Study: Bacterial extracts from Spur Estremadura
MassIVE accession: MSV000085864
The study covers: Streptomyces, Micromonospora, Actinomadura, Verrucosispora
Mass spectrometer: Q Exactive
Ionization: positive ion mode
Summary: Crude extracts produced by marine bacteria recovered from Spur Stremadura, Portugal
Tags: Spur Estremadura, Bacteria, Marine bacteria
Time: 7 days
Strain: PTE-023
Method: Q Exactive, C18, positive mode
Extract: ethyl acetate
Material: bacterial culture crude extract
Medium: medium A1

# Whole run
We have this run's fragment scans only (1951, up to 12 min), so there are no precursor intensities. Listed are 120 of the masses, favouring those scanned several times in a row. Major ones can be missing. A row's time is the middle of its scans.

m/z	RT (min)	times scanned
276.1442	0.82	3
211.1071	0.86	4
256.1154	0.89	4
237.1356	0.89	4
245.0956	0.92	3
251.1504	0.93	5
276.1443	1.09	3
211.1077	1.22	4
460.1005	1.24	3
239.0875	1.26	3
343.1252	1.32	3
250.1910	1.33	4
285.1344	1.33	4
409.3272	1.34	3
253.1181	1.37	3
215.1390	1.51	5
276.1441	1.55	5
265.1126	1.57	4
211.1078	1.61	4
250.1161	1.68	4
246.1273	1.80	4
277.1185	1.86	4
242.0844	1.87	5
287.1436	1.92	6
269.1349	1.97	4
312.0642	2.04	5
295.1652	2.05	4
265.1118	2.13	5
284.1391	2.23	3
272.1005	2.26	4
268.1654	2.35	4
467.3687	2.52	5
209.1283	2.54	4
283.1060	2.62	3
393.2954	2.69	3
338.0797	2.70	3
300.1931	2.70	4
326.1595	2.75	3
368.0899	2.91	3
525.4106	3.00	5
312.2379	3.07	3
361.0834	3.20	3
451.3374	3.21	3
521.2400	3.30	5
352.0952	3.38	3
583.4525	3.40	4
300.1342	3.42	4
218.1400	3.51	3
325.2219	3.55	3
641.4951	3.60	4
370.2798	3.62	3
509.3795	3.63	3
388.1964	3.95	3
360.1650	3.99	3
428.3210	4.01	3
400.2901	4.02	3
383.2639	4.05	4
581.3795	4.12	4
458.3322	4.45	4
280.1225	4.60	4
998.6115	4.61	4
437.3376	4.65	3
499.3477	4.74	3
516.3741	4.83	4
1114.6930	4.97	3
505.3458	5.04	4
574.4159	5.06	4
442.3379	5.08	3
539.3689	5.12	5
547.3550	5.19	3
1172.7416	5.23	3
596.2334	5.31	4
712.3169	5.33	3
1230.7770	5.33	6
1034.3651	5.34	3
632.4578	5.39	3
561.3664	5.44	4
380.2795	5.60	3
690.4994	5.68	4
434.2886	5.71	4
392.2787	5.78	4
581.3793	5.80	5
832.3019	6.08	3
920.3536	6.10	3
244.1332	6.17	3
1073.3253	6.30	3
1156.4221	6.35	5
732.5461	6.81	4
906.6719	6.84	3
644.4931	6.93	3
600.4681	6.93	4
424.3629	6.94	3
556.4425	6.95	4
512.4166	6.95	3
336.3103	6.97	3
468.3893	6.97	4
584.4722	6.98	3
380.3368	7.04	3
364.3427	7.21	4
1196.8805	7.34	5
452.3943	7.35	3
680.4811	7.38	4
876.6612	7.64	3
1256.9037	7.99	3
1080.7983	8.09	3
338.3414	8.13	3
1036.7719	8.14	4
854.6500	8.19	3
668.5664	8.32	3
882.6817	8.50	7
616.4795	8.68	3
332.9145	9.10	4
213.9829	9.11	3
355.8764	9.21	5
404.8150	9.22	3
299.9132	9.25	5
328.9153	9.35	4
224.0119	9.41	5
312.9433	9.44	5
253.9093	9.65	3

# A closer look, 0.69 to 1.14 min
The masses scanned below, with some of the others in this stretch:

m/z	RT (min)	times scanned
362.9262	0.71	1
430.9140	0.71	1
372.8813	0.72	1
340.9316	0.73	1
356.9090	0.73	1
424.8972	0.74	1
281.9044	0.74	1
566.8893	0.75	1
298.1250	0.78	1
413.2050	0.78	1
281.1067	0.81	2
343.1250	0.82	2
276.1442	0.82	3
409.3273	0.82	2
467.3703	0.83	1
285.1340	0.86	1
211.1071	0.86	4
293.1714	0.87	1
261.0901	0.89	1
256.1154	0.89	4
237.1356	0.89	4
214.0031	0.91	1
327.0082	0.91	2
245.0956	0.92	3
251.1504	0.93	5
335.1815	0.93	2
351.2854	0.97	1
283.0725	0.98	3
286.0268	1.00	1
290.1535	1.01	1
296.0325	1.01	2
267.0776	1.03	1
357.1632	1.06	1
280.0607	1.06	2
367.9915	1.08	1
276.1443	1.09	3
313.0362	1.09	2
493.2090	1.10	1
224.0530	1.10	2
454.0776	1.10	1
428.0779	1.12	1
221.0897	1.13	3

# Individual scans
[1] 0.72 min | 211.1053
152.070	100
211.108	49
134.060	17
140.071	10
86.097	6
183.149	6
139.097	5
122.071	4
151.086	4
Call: Low-mass fragments fit 86.097 C5H12N+. Candidate ion formulas, none certain: C8H16N2NaO3+, score 0.18.

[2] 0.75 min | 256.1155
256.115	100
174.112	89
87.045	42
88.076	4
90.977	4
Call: [M+Na]+ of C10H19NO5, probably 2-[2-acetyloxyethyl(2-hydroxyethyl)amino]ethyl acetate, CC(=O)OCCN(CCO)CCOC(C)=O.
Structure candidates for C10H19NO5 [M+Na]+, most likely first:
- 2-[2-acetyloxyethyl(2-hydroxyethyl)amino]ethyl acetate, CC(=O)OCCN(CCO)CCOC(C)=O 0.79
- none of these 0.21
Fragment ions:
- 256.115 C10H19NNaO5+ (precursor)
- 174.112 C8H16NO3+
- 88.076 C4H10NO+
- 87.045 C4H7O2+

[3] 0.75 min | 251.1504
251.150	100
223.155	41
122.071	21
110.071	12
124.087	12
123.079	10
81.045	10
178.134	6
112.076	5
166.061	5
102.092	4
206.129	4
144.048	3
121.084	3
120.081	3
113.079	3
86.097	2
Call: Ion formula probably C12H19N4O2+.
Structure candidates for C12H18N4O2 [M+H]+, most likely first:
- CC(=CCCO)N(C=O)Cc1cnc(C)nc1N 0.20
- Cyclo(histidyl-leucyl), CC(C)CC1NC(=O)C(Cc2cnc[nH]2)NC1=O 0.12
- none of these 0.68
Fragment ions:
- 251.150 C12H19N4O2+ (precursor)
- 223.155 C11H19N4O+
- 206.129 C11H16N3O+
- 178.134 C10H16N3+
- 166.061 C7H8N3O2+
- 124.087 C6H10N3+
- 123.079 C6H9N3+•
- 122.071 C6H8N3+
- 120.081 C8H10N+
- 112.076 C6H10NO+
- 110.071 C5H8N3+
- 102.092 C5H12NO+
- 86.097 C5H12N+
- 81.045 C4H5N2+

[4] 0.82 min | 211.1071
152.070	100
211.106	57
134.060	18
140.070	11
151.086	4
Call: Candidate ion formulas, none certain: C10H15N2O3+, score 0.88. The first would be C10H14N2O3 as [M+H]+. If C10H15N2O3+: assigned product ions: 152.070 C8H10NO2+, 151.086 C8H11N2O+, 140.070 C7H10NO2+, 134.060 C8H8NO+.

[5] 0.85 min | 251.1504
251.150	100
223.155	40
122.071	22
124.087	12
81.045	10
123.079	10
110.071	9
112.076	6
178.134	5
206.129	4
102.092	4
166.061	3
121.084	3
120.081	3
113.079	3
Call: Ion formula probably C12H19N4O2+.
Structure candidates for C12H18N4O2 [M+H]+, most likely first:
- CC(=CCCO)N(C=O)Cc1cnc(C)nc1N 0.20
- Cyclo(histidyl-leucyl), CC(C)CC1NC(=O)C(Cc2cnc[nH]2)NC1=O 0.12
- none of these 0.68
Fragment ions:
- 251.150 C12H19N4O2+ (precursor)
- 223.155 C11H19N4O+
- 206.129 C11H16N3O+
- 178.134 C10H16N3+
- 166.061 C7H8N3O2+
- 124.087 C6H10N3+
- 123.079 C6H9N3+•
- 122.071 C6H8N3+
- 120.081 C8H10N+
- 112.076 C6H10NO+
- 110.071 C5H8N3+
- 102.092 C5H12NO+
- 81.045 C4H5N2+

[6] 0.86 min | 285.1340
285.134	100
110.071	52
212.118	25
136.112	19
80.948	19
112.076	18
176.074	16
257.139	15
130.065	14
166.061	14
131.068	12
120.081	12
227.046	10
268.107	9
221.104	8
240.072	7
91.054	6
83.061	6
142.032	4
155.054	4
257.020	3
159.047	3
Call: Ion formula probably C15H17N4O2+.
Structure candidates for C15H16N4O2 [M+H]+, most likely first:
- CYCLO(-HIS-PHE), O=C1NC(Cc2cnc[nH]2)C(=O)NC1Cc1ccccc1 0.18
- none of these 0.82
Fragment ions:
- 285.134 C15H17N4O2+ (precursor)
- 268.107 C15H14N3O2+
- 257.139 C14H17N4O+
- 221.104 C10H13N4O2+
- 212.118 C13H14N3+
- 166.061 C7H8N3O2+
- 136.112 C9H14N+
- 130.065 C9H8N+
- 120.081 C8H10N+
- 112.076 C6H10NO+
- 110.071 C5H8N3+
- 91.054 C7H7+
- 83.061 C4H7N2+

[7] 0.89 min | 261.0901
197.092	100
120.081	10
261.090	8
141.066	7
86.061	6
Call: C10H17N2O4S+; most likely C10H16N2O4S as [M+H]+. No structure assigned. Likely class: Carboxylic acids and derivatives.
Fragment ions:
- 261.090 C10H17N2O4S+ (precursor)
- 197.092 C9H13N2O3+
- 141.066 C6H9N2O2+
- 120.081 C8H10N+
- 86.061 C4H8NO+

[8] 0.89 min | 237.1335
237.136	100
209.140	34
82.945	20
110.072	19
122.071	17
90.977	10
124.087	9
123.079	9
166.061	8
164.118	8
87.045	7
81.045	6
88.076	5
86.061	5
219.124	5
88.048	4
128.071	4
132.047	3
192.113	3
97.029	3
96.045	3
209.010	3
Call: The ion is C11H17N4O2+.
Fragment ions:
- 237.136 C11H17N4O2+ (precursor)
- 219.124 C11H15N4O+
- 209.140 C10H17N4O+
- 192.113 C10H14N3O+
- 166.061 C7H8N3O2+
- 164.118 C9H14N3+
- 128.071 C6H10NO2+
- 124.087 C6H10N3+
- 123.079 C6H9N3+•
- 122.071 C6H8N3+
- 110.072 C5H8N3+
- 97.029 C5H5O2+
- 96.045 C5H6NO+
- 88.076 C4H10NO+
- 87.045 C4H7O2+
- 86.061 C4H8NO+
- 81.045 C4H5N2+

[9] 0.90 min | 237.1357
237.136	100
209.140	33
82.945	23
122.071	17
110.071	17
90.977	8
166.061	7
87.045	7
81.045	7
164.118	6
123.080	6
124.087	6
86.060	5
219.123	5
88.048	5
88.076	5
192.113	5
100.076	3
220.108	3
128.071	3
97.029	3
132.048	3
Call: The ion is C11H17N4O2+.
Fragment ions:
- 237.136 C11H17N4O2+ (precursor)
- 220.108 C11H14N3O2+
- 209.140 C10H17N4O+
- 192.113 C10H14N3O+
- 166.061 C7H8N3O2+
- 164.118 C9H14N3+
- 128.071 C6H10NO2+
- 124.087 C6H10N3+
- 123.080 C6H9N3+•
- 122.071 C6H8N3+
- 110.071 C5H8N3+
- 100.076 C5H10NO+
- 97.029 C5H5O2+
- 88.076 C4H10NO+
- 87.045 C4H7O2+
- 86.060 C4H8NO+
- 81.045 C4H5N2+

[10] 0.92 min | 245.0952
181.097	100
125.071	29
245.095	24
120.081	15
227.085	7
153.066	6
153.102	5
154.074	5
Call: Tentatively Cyclo(L-Pro-OMet), C[S+]([O-])CCC1NC(=O)C2CCCN2C1=O or a related isomer (C10H16N2O3S, [M+H]+). Likely class: Carboxylic acids and derivatives.
Fragment ions:
- 245.095 C10H17N2O3S+ (precursor)
- 227.085 C10H15N2O2S+
- 181.097 C9H13N2O2+
- 153.102 C8H13N2O+
- 153.066 C7H9N2O2+
- 125.071 C6H9N2O+
- 120.081 C8H10N+

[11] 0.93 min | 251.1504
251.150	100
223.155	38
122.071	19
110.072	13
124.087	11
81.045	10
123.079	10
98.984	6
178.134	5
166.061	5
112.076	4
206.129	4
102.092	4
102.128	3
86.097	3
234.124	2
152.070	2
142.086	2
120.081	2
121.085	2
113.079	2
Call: Ion formula probably C12H19N4O2+.
Structure candidates for C12H18N4O2 [M+H]+, most likely first:
- CC(=CCCO)N(C=O)Cc1cnc(C)nc1N 0.20
- Cyclo(histidyl-leucyl), CC(C)CC1NC(=O)C(Cc2cnc[nH]2)NC1=O 0.12
- none of these 0.68
Fragment ions:
- 251.150 C12H19N4O2+ (precursor)
- 234.124 C12H16N3O2+
- 223.155 C11H19N4O+
- 206.129 C11H16N3O+
- 178.134 C10H16N3+
- 166.061 C7H8N3O2+
- 152.070 C8H10NO2+
- 142.086 C7H12NO2+
- 124.087 C6H10N3+
- 123.079 C6H9N3+•
- 122.071 C6H8N3+
- 120.081 C8H10N+
- 110.072 C5H8N3+
- 102.128 C6H16N+
- 102.092 C5H12NO+
- 86.097 C5H12N+
- 81.045 C4H5N2+

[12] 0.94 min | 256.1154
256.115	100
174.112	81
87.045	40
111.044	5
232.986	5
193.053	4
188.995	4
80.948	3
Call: [M+Na]+ of C10H19NO5; best candidate, uncertain: 2-[2-acetyloxyethyl(2-hydroxyethyl)amino]ethyl acetate, CC(=O)OCCN(CCO)CCOC(C)=O. Likely class: Carboxylic acids and derivatives. This ion alone may not settle the call.
Fragment ions:
- 256.115 C10H19NNaO5+ (precursor)
- 174.112 C8H16NO3+
- 111.044 C6H7O2+
- 87.045 C4H7O2+

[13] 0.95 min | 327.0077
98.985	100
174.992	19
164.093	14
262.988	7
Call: Ion formula probably C9H19Cl3O4P+.

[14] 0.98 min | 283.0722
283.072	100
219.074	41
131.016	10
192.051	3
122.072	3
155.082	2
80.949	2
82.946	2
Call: Ion formula probably C10H16N2NaO4S+.
Fragment ions:
- 283.072 C10H16N2NaO4S+ (precursor)
- 219.074 C9H12N2NaO3+
- 155.082 C7H11N2O2+
- 131.016 C5H7O2S+

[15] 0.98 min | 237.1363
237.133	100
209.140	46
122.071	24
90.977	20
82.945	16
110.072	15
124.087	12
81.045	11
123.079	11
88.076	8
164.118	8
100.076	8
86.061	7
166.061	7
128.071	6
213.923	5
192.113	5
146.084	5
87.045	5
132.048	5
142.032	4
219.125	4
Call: Low-mass fragments fit 164.118 C9H14N3+, 100.076 C5H10NO+, 88.076 C4H10NO+, 87.045 C4H7O2+, 86.061 C4H8NO+, 81.045 C4H5N2+.

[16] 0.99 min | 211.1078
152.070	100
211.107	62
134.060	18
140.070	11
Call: [M+H]+ of C10H14N2O3; best candidate, uncertain: CC(=O)NCc1c(CO)cnc(C)c1O. Likely class: Pyridines and derivatives.
Structure candidates for C10H14N2O3 [M+H]+, most likely first:
- CC(=O)NCc1c(CO)cnc(C)c1O 0.65
- CC(=O)NCc1c(C)cc(C)n(O)c1=O 0.04
- CC(=O)OCc1cnc(C)c(O)c1CN 0.04
- none of these 0.27
Fragment ions:
- 211.107 C10H15N2O3+ (precursor)
- 152.070 C8H10NO2+
- 140.070 C7H10NO2+
- 134.060 C8H8NO+

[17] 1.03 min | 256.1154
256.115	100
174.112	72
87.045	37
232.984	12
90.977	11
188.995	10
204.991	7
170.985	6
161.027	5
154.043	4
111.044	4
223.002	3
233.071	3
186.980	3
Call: [M+Na]+ of C10H19NO5; best candidate, uncertain: 2-[2-acetyloxyethyl(2-hydroxyethyl)amino]ethyl acetate, CC(=O)OCCN(CCO)CCOC(C)=O. Likely class: Carboxylic acids and derivatives. This ion alone may not settle the call.
Fragment ions:
- 256.115 C10H19NNaO5+ (precursor)
- 174.112 C8H16NO3+
- 111.044 C6H7O2+
- 87.045 C4H7O2+

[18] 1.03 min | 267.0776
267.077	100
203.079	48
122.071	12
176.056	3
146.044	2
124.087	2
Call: C10H16N2NaO3S+; most likely C10H16N2O3S as [M+Na]+. No structure assigned. Likely class: Carboxylic acids and derivatives. This ion alone may not settle the call.
Fragment ions:
- 267.077 C10H16N2NaO3S+ (precursor)
- 203.079 C9H12N2NaO2+

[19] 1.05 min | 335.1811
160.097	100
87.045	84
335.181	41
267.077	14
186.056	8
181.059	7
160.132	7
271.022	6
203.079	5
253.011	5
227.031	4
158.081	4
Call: Low-mass fragments fit 87.045 C4H7O2+. Candidate ion formulas, none certain: C14H27N2O7+, score 0.23.

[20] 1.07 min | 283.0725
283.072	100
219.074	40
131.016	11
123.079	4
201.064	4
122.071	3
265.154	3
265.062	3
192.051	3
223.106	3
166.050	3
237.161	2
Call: Ion formula probably C10H16N2NaO4S+.
Fragment ions:
- 283.072 C10H16N2NaO4S+ (precursor)
- 265.062 C10H14N2NaO3S+
- 223.106 C9H16N2NaO3+
- 219.074 C9H12N2NaO3+
- 166.050 C8H8NO3+
- 131.016 C5H7O2S+

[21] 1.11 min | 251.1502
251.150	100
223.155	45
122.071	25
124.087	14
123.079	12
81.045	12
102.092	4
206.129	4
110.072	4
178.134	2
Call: C12H19N4O2+; most likely C12H18N4O2 as [M+H]+. No structure assigned. Likely class: Diazines.
Structure candidates for C12H18N4O2 [M+H]+, most likely first:
- CC(=CCCO)N(C=O)Cc1cnc(C)nc1N 0.19
- CCC(=O)C(C)N(C=O)Cc1cnc(C)nc1N (in silico) 0.09
- none of these 0.72
Fragment ions:
- 251.150 C12H19N4O2+ (precursor)
- 223.155 C11H19N4O+
- 206.129 C11H16N3O+
- 178.134 C10H16N3+
- 124.087 C6H10N3+
- 123.079 C6H9N3+•
- 122.071 C6H8N3+
- 110.072 C5H8N3+
- 102.092 C5H12NO+
- 81.045 C4H5N2+

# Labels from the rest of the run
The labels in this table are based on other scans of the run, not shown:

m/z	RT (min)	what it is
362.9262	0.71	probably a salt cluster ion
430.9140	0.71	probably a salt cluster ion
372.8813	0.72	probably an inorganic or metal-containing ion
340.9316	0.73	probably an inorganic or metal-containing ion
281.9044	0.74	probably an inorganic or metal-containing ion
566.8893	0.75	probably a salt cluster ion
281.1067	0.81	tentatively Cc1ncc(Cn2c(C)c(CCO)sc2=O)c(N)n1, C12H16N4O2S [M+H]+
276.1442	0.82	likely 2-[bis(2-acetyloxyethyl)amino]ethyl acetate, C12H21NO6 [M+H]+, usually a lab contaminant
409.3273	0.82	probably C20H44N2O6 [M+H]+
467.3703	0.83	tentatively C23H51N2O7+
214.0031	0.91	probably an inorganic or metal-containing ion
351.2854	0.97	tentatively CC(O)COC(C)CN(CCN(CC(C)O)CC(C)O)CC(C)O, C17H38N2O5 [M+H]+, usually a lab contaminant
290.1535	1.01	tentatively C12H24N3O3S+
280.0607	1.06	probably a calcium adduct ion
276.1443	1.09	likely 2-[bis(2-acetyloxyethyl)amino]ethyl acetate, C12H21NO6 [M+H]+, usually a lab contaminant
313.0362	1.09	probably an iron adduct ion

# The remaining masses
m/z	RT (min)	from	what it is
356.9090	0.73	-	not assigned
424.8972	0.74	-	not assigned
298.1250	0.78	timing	probably [M+Na]+ of the molecule that gives 276.1442 (likely 2-[bis(2-acetyloxyethyl)amino]ethyl acetate), usually a lab contaminant
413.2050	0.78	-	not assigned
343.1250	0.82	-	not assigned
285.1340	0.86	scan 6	tentatively C15H17N4O2+
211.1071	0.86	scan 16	tentatively CC(=O)NCc1c(CO)cnc(C)c1O, C10H14N2O3 [M+H]+
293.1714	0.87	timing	probably [M+NH4]+ of the molecule that gives 276.1442 (likely 2-[bis(2-acetyloxyethyl)amino]ethyl acetate), usually a lab contaminant
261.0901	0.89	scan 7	probably C10H16N2O4S [M+H]+
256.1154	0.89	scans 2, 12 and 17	likely 2-[2-acetyloxyethyl(2-hydroxyethyl)amino]ethyl acetate, C10H19NO5 [M+Na]+
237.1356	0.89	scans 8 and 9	C11H17N4O2+
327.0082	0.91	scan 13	tentatively C9H19Cl3O4P+
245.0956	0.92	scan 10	tentatively Cyclo(L-Pro-OMet) or an isomer, C10H16N2O3S [M+H]+
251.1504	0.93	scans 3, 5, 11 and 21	probably C12H18N4O2 [M+H]+
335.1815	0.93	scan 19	not assigned
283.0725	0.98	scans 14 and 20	tentatively C10H16N2NaO4S+
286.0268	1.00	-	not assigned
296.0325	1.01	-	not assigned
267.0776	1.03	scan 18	probably C10H16N2O3S [M+Na]+
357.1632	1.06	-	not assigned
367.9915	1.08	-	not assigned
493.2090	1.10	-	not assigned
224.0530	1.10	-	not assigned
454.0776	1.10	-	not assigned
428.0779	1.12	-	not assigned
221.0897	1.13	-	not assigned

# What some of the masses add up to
- At 0.82 min, 3 masses probably come from one molecule, likely 2-[bis(2-acetyloxyethyl)amino]ethyl acetate (C12H21NO6), usually a lab contaminant: 276.1442 [M+H]+, 298.1250 [M+Na]+ and 293.1714 [M+NH4]+.